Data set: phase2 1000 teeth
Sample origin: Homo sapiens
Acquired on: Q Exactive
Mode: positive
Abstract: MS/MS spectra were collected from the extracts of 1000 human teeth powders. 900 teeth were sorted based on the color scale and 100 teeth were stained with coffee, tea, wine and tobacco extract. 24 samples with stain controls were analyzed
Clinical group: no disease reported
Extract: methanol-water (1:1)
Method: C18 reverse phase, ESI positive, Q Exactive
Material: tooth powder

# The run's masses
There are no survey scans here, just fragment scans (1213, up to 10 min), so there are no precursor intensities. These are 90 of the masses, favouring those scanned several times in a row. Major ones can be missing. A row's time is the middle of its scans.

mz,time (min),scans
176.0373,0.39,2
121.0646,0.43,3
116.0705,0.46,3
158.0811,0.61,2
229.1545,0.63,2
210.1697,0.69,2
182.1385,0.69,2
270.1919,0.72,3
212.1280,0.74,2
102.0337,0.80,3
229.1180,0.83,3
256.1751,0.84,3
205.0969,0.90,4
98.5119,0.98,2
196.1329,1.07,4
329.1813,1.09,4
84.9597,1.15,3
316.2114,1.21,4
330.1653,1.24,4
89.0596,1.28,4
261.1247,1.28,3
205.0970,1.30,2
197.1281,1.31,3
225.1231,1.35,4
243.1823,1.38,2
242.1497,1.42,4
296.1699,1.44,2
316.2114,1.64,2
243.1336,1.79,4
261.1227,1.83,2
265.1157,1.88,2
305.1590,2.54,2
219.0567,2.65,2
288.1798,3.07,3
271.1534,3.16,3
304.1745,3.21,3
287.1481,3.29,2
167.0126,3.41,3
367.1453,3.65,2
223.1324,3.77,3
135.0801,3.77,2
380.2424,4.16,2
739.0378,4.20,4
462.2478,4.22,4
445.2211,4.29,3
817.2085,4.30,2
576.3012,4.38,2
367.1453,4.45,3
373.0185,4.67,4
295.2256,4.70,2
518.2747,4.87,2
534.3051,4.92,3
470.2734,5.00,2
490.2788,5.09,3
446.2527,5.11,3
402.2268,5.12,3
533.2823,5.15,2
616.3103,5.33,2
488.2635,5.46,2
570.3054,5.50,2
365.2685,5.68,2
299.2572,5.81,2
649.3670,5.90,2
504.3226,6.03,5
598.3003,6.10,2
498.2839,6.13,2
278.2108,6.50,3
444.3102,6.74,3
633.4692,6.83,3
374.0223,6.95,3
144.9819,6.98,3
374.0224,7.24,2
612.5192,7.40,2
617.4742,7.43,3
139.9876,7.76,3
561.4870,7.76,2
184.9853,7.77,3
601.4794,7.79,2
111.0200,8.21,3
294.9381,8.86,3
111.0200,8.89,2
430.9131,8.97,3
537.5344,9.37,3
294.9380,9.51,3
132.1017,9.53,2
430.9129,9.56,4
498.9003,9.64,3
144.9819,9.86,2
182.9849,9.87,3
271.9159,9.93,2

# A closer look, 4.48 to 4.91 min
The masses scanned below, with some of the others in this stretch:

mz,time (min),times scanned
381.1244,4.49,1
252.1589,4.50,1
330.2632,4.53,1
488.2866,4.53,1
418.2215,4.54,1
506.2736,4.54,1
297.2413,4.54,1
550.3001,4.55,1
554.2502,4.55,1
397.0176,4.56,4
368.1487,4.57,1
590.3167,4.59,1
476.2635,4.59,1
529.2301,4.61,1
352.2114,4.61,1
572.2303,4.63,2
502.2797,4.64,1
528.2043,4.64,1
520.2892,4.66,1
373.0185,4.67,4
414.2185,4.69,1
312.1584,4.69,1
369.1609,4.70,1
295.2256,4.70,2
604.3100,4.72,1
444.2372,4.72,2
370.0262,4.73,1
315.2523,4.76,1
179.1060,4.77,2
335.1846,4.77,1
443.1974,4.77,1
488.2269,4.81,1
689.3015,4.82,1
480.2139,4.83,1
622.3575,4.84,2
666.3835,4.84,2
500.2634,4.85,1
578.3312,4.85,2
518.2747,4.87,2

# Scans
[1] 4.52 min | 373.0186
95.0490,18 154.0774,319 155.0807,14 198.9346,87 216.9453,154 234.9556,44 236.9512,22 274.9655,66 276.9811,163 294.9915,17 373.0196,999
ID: Reads as inorganic or metal-containing ion.

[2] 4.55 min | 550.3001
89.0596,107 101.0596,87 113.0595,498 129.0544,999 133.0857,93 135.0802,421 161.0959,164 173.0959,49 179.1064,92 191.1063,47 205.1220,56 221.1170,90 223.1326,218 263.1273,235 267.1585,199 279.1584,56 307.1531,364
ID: Ion C29H44NO9+, likely [M+NH4]+ of C29H40O9; structure open.
Peak formulas, by exact mass:
  89.0596 C4H9O2+
  101.0596 C5H9O2+
  113.0595 C6H9O2+
  129.0544 C6H9O3+
  133.0857 C6H13O3+
  135.0802 C9H11O+
  161.0959 C11H13O+
  173.0959 C12H13O+
  179.1064 C11H15O2+
  191.1063 C12H15O2+
  205.1220 C13H17O2+
  221.1170 C13H17O3+
  223.1326 C13H19O3+
  263.1273 C15H19O4+
  267.1585 C15H23O4+
  279.1584 C16H23O4+
  307.1531 C17H23O5+

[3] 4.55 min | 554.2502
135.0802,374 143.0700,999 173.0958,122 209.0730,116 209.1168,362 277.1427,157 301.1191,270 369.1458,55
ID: Ion C28H41ClNO8+, likely [M+NH4]+ of C28H37ClO8; structure open.
Peak formulas, by exact mass:
  135.0802 C9H11O+
  143.0700 C7H11O3+
  173.0958 C12H13O+
  209.0730 C12H14ClO+
  209.1168 C12H17O3+
  277.1427 C16H21O4+
  301.1191 C15H22ClO4+
  369.1458 C19H26ClO5+ (loss of C9H15NO3)

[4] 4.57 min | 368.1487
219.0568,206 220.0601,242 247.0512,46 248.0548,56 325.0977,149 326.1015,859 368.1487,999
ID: Best ion formula, uncertain: C21H22NO5+.
Peak formulas, by exact mass:
  220.0601 C11H10NO4+ (loss of C10H12O)
  248.0548 C12H10NO5+ (loss of C9H12)
  326.1015 C18H16NO5+ (loss of C3H6)
  368.1487 C21H22NO5+ (precursor)
Candidates for C21H21NO5 [M+H]+, with the chance of each:
  Cc1cc(=O)oc2cc(OCC(=O)Nc3ccc(OC(C)C)cc3)ccc12: 0.20
  other: 0.80

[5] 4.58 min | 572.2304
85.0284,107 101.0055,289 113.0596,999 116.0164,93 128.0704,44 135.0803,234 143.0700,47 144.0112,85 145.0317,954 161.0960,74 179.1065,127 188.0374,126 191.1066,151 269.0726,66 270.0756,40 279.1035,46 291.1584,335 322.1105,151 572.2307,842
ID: By mass alone: 135.0803 C9H11O+, 113.0596 C6H9O2+, 85.0284 C4H5O2+. No confident formula. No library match.

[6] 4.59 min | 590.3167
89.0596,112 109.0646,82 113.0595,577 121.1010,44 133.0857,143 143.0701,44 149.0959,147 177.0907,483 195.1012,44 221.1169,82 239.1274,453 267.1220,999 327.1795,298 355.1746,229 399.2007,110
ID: Ion C28H48NO12+, likely [M+NH4]+ of C28H44O12; structure open.
Peak formulas, by exact mass:
  89.0596 C4H9O2+
  109.0646 C7H9O+
  113.0595 C6H9O2+
  121.1010 C9H13+
  133.0857 C6H13O3+
  143.0701 C7H11O3+
  149.0959 C10H13O+
  177.0907 C11H13O2+
  195.1012 C11H15O3+
  221.1169 C13H17O3+
  239.1274 C13H19O4+
  267.1220 C14H19O5+
  327.1795 C17H27O6+
  355.1746 C18H27O7+
  399.2007 C20H31O8+ (loss of C8H17NO4)

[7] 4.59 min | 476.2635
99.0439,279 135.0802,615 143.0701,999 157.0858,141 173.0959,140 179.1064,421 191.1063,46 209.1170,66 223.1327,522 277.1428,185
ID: Ion C26H38NO7+, likely [M+NH4]+ of C26H34O7; structure open.
Peak formulas, by exact mass:
  99.0439 C5H7O2+
  135.0802 C9H11O+
  143.0701 C7H11O3+
  157.0858 C8H13O3+
  173.0959 C12H13O+
  179.1064 C11H15O2+
  191.1063 C12H15O2+
  209.1170 C12H17O3+
  223.1327 C13H19O3+
  277.1428 C16H21O4+ (loss of C10H17NO3)
Candidates for C26H34O7 [M+NH4]+, with the chance of each:
  CC=CC(=O)OCC(O)COc1ccc(C(C)(C)c2ccc(OCC(O)COC)cc2)cc1: 0.13
  C=C(C)C(=O)OCC(O)COc1ccc(C(C)(C)c2ccc(OCC(O)COC)cc2)cc1 (in silico): 0.10
  other: 0.77

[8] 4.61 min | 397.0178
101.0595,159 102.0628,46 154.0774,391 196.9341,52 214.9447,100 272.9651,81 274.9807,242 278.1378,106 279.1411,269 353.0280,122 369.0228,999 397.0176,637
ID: Neutral losses: CO to 369.0228, CO2 to 353.0280. By mass alone: 101.0595 C5H9O2+. Tentative formulas, best first: C19H14BrN2O3+, score 0.31. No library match.

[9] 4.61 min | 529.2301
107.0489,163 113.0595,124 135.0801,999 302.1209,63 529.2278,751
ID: By mass alone: 113.0595 C6H9O2+, 107.0489 C7H7O+. No confident formula. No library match.

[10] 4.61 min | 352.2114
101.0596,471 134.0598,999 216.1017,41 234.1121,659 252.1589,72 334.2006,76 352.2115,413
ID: Ion C19H30NO5+, likely [M+H]+ of C19H29NO5; structure open. Likely class: Benzene and substituted derivatives.
Peak formulas, by exact mass:
  101.0596 C5H9O2+
  134.0598 C8H8NO+
  234.1121 C13H16NO3+ (loss of C6H14O2)
  252.1589 C14H22NO3+ (loss of C5H8O2)
  334.2006 C19H28NO4+ (loss of H2O)
  352.2115 C19H30NO5+ (precursor)

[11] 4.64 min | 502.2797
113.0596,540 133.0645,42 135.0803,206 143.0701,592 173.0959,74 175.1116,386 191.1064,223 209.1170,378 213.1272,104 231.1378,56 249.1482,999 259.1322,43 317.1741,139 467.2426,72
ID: Ion C28H40NO7+, likely [M+NH4]+ of C28H36O7; structure open.
Peak formulas, by exact mass:
  113.0596 C6H9O2+
  133.0645 C9H9O+
  135.0803 C9H11O+
  143.0701 C7H11O3+
  173.0959 C12H13O+
  175.1116 C12H15O+
  191.1064 C12H15O2+
  209.1170 C12H17O3+
  213.1272 C15H17O+
  231.1378 C15H19O2+
  249.1482 C15H21O3+
  259.1322 C16H19O3+
  317.1741 C19H25O4+ (loss of C9H15NO3)
  467.2426 C28H35O6+ (loss of H2O + NH3)

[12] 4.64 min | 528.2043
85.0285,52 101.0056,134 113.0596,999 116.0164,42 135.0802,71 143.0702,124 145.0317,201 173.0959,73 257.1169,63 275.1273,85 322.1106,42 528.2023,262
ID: Tentative formulas, best first: C28H34NO7S+, score 0.68. Top candidate: [M+H]+ of C28H33NO7S. If C28H34NO7S+: fragment formulas: 322.1106 C16H20NO4S+, 275.1273 C16H19O4+, 257.1169 C16H17O3+, 173.0959 C12H13O+, 145.0317 C6H9O2S+, 143.0702 C7H11O3+, 135.0802 C9H11O+, 116.0164 C4H6NOS+, 113.0596 C6H9O2+, 101.0056 C4H5OS+, 85.0285 C4H5O2+. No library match.

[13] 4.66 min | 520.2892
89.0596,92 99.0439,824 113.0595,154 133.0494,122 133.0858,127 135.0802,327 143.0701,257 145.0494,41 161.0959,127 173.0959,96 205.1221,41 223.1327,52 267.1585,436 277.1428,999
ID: Ion C28H42NO8+, likely [M+NH4]+ of C28H38O8; structure open.
Peak formulas, by exact mass:
  99.0439 C5H7O2+
  113.0595 C6H9O2+
  133.0494 C5H9O4+
  135.0802 C9H11O+
  143.0701 C7H11O3+
  145.0494 C6H9O4+
  161.0959 C11H13O+
  173.0959 C12H13O+
  205.1221 C13H17O2+
  223.1327 C13H19O3+
  267.1585 C15H23O4+
  277.1428 C16H21O4+
Candidates for C28H38O8 [M+NH4]+, with the chance of each:
  C=CC(=O)OCCOCCOc1ccc(C(C)(C)c2ccc(OCCOCCOCCO)cc2)cc1 (in silico): 0.18
  other: 0.82

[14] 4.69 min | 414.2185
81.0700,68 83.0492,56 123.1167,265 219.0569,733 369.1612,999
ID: Neutral losses: C2H7N to 369.1612. By mass alone: 123.1167 C9H15+, 83.0492 C5H7O+, 81.0700 C6H9+. Tentative formulas, best first: C24H33NO3P+, score 0.13. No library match.

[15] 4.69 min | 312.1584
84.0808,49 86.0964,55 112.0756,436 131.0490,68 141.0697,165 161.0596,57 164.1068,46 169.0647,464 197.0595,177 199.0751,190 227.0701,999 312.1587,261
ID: Likely Piperettine, O=C(C=CC=CC=Cc1ccc2c(c1)OCO2)N1CCCCC1 (C19H21NO3, [M+H]+).
Peak formulas, by exact mass:
  84.0808 C5H10N+ tetrahydropyridinium (piperidine type)
  86.0964 C5H12N+ from *N1CCCCC1
  112.0756 C6H10NO+ from *C(=O)N1CCCCC1
  131.0490 C9H7O+ (loss of C10H15NO2)
  141.0697 C11H9+ (loss of C8H13NO3)
  161.0596 C10H9O2+ (loss of C9H13NO)
  164.1068 C10H14NO+ from *C=CC=CC(=O)N1CCCCC1
  169.0647 C12H9O+ (loss of C7H13NO2)
  197.0595 C13H9O2+ (loss of C6H13NO)
  199.0751 C13H11O2+ from *C=CC=CC=Cc1ccc2c(c1)OCO2
  227.0701 C14H11O3+ from *C(=O)C=CC=CC=Cc1ccc2c(c1)OCO2
  312.1587 C19H22NO3+ (precursor)
Candidates for C19H21NO3 [M+H]+, with the chance of each:
  Piperettine, O=C(C=CC=CC=Cc1ccc2c(c1)OCO2)N1CCCCC1: 0.71
  other: 0.29

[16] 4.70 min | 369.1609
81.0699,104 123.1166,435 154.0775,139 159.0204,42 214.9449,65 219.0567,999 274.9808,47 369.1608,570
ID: Tentative formulas, best first: C23H26ClO2+, score 0.65. If C23H26ClO2+: fragments: 219.0567 C13H12ClO+, 159.0204 C7H8ClO2+, 123.1166 C9H15+, 81.0699 C6H9+. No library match.

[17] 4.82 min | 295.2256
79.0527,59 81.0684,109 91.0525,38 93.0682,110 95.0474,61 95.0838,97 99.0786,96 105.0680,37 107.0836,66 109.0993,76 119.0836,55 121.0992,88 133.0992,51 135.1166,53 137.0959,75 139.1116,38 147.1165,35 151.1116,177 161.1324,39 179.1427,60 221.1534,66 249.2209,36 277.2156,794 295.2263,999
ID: Ion formula C18H31O3+; adduct and structure open. This scan alone may not settle the call.
Peak formulas, by exact mass:
  135.1166 C10H15+ (loss of C8H16O3)
  137.0959 C9H13O+ (loss of C9H18O2)
  139.1116 C9H15O+ (loss of C9H16O2)
  147.1165 C11H15+ (loss of C7H16O3)
  151.1116 C10H15O+ (loss of C8H16O2)
  161.1324 C12H17+ (loss of C6H14O3)
  179.1427 C12H19O+ (loss of C6H12O2)
  221.1534 C14H21O2+ (loss of C4H10O)
  249.2209 C17H29O+ (loss of CH2O2)
  277.2156 C18H29O2+ (loss of H2O)
  295.2263 C18H31O3+ (precursor)

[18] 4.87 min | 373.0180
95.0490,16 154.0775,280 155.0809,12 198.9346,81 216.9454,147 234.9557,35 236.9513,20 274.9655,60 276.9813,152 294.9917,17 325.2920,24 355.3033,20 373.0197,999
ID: Reads as inorganic or metal-containing ion.

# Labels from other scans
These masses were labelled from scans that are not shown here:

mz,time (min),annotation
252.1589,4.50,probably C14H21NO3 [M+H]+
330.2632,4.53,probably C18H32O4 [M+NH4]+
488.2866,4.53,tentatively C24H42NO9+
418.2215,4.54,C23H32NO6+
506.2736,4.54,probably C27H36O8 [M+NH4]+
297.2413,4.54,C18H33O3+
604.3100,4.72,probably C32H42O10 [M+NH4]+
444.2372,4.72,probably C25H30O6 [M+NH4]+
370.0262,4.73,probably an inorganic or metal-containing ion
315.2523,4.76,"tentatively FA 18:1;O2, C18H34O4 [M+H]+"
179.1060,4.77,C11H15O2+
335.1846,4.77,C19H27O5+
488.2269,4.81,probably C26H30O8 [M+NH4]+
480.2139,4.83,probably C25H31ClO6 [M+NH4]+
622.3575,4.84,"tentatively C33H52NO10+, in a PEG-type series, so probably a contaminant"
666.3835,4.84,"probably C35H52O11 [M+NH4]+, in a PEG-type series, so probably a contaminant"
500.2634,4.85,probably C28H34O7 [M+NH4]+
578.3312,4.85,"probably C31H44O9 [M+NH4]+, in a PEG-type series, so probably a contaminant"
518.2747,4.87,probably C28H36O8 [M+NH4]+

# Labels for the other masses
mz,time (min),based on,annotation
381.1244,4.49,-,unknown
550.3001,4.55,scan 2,probably C29H40O9 [M+NH4]+
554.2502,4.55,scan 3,probably C28H37ClO8 [M+NH4]+
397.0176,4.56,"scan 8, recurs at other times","unknown (perhaps background, or a peak's tail)"
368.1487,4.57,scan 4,tentatively C21H22NO5+
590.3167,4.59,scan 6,probably C28H44O12 [M+NH4]+
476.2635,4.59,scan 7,probably C26H34O7 [M+NH4]+
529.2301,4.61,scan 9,unknown
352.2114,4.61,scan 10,probably C19H29NO5 [M+H]+
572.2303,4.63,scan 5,unknown
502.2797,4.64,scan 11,probably C28H36O7 [M+NH4]+
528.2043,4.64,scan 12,unknown
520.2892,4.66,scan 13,probably C28H38O8 [M+NH4]+
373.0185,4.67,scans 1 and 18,probably an inorganic or metal-containing ion
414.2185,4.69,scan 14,unknown
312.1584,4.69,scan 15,"likely Piperettine, C19H21NO3 [M+H]+"
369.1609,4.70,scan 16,unknown
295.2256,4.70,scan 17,probably C18H31O3+
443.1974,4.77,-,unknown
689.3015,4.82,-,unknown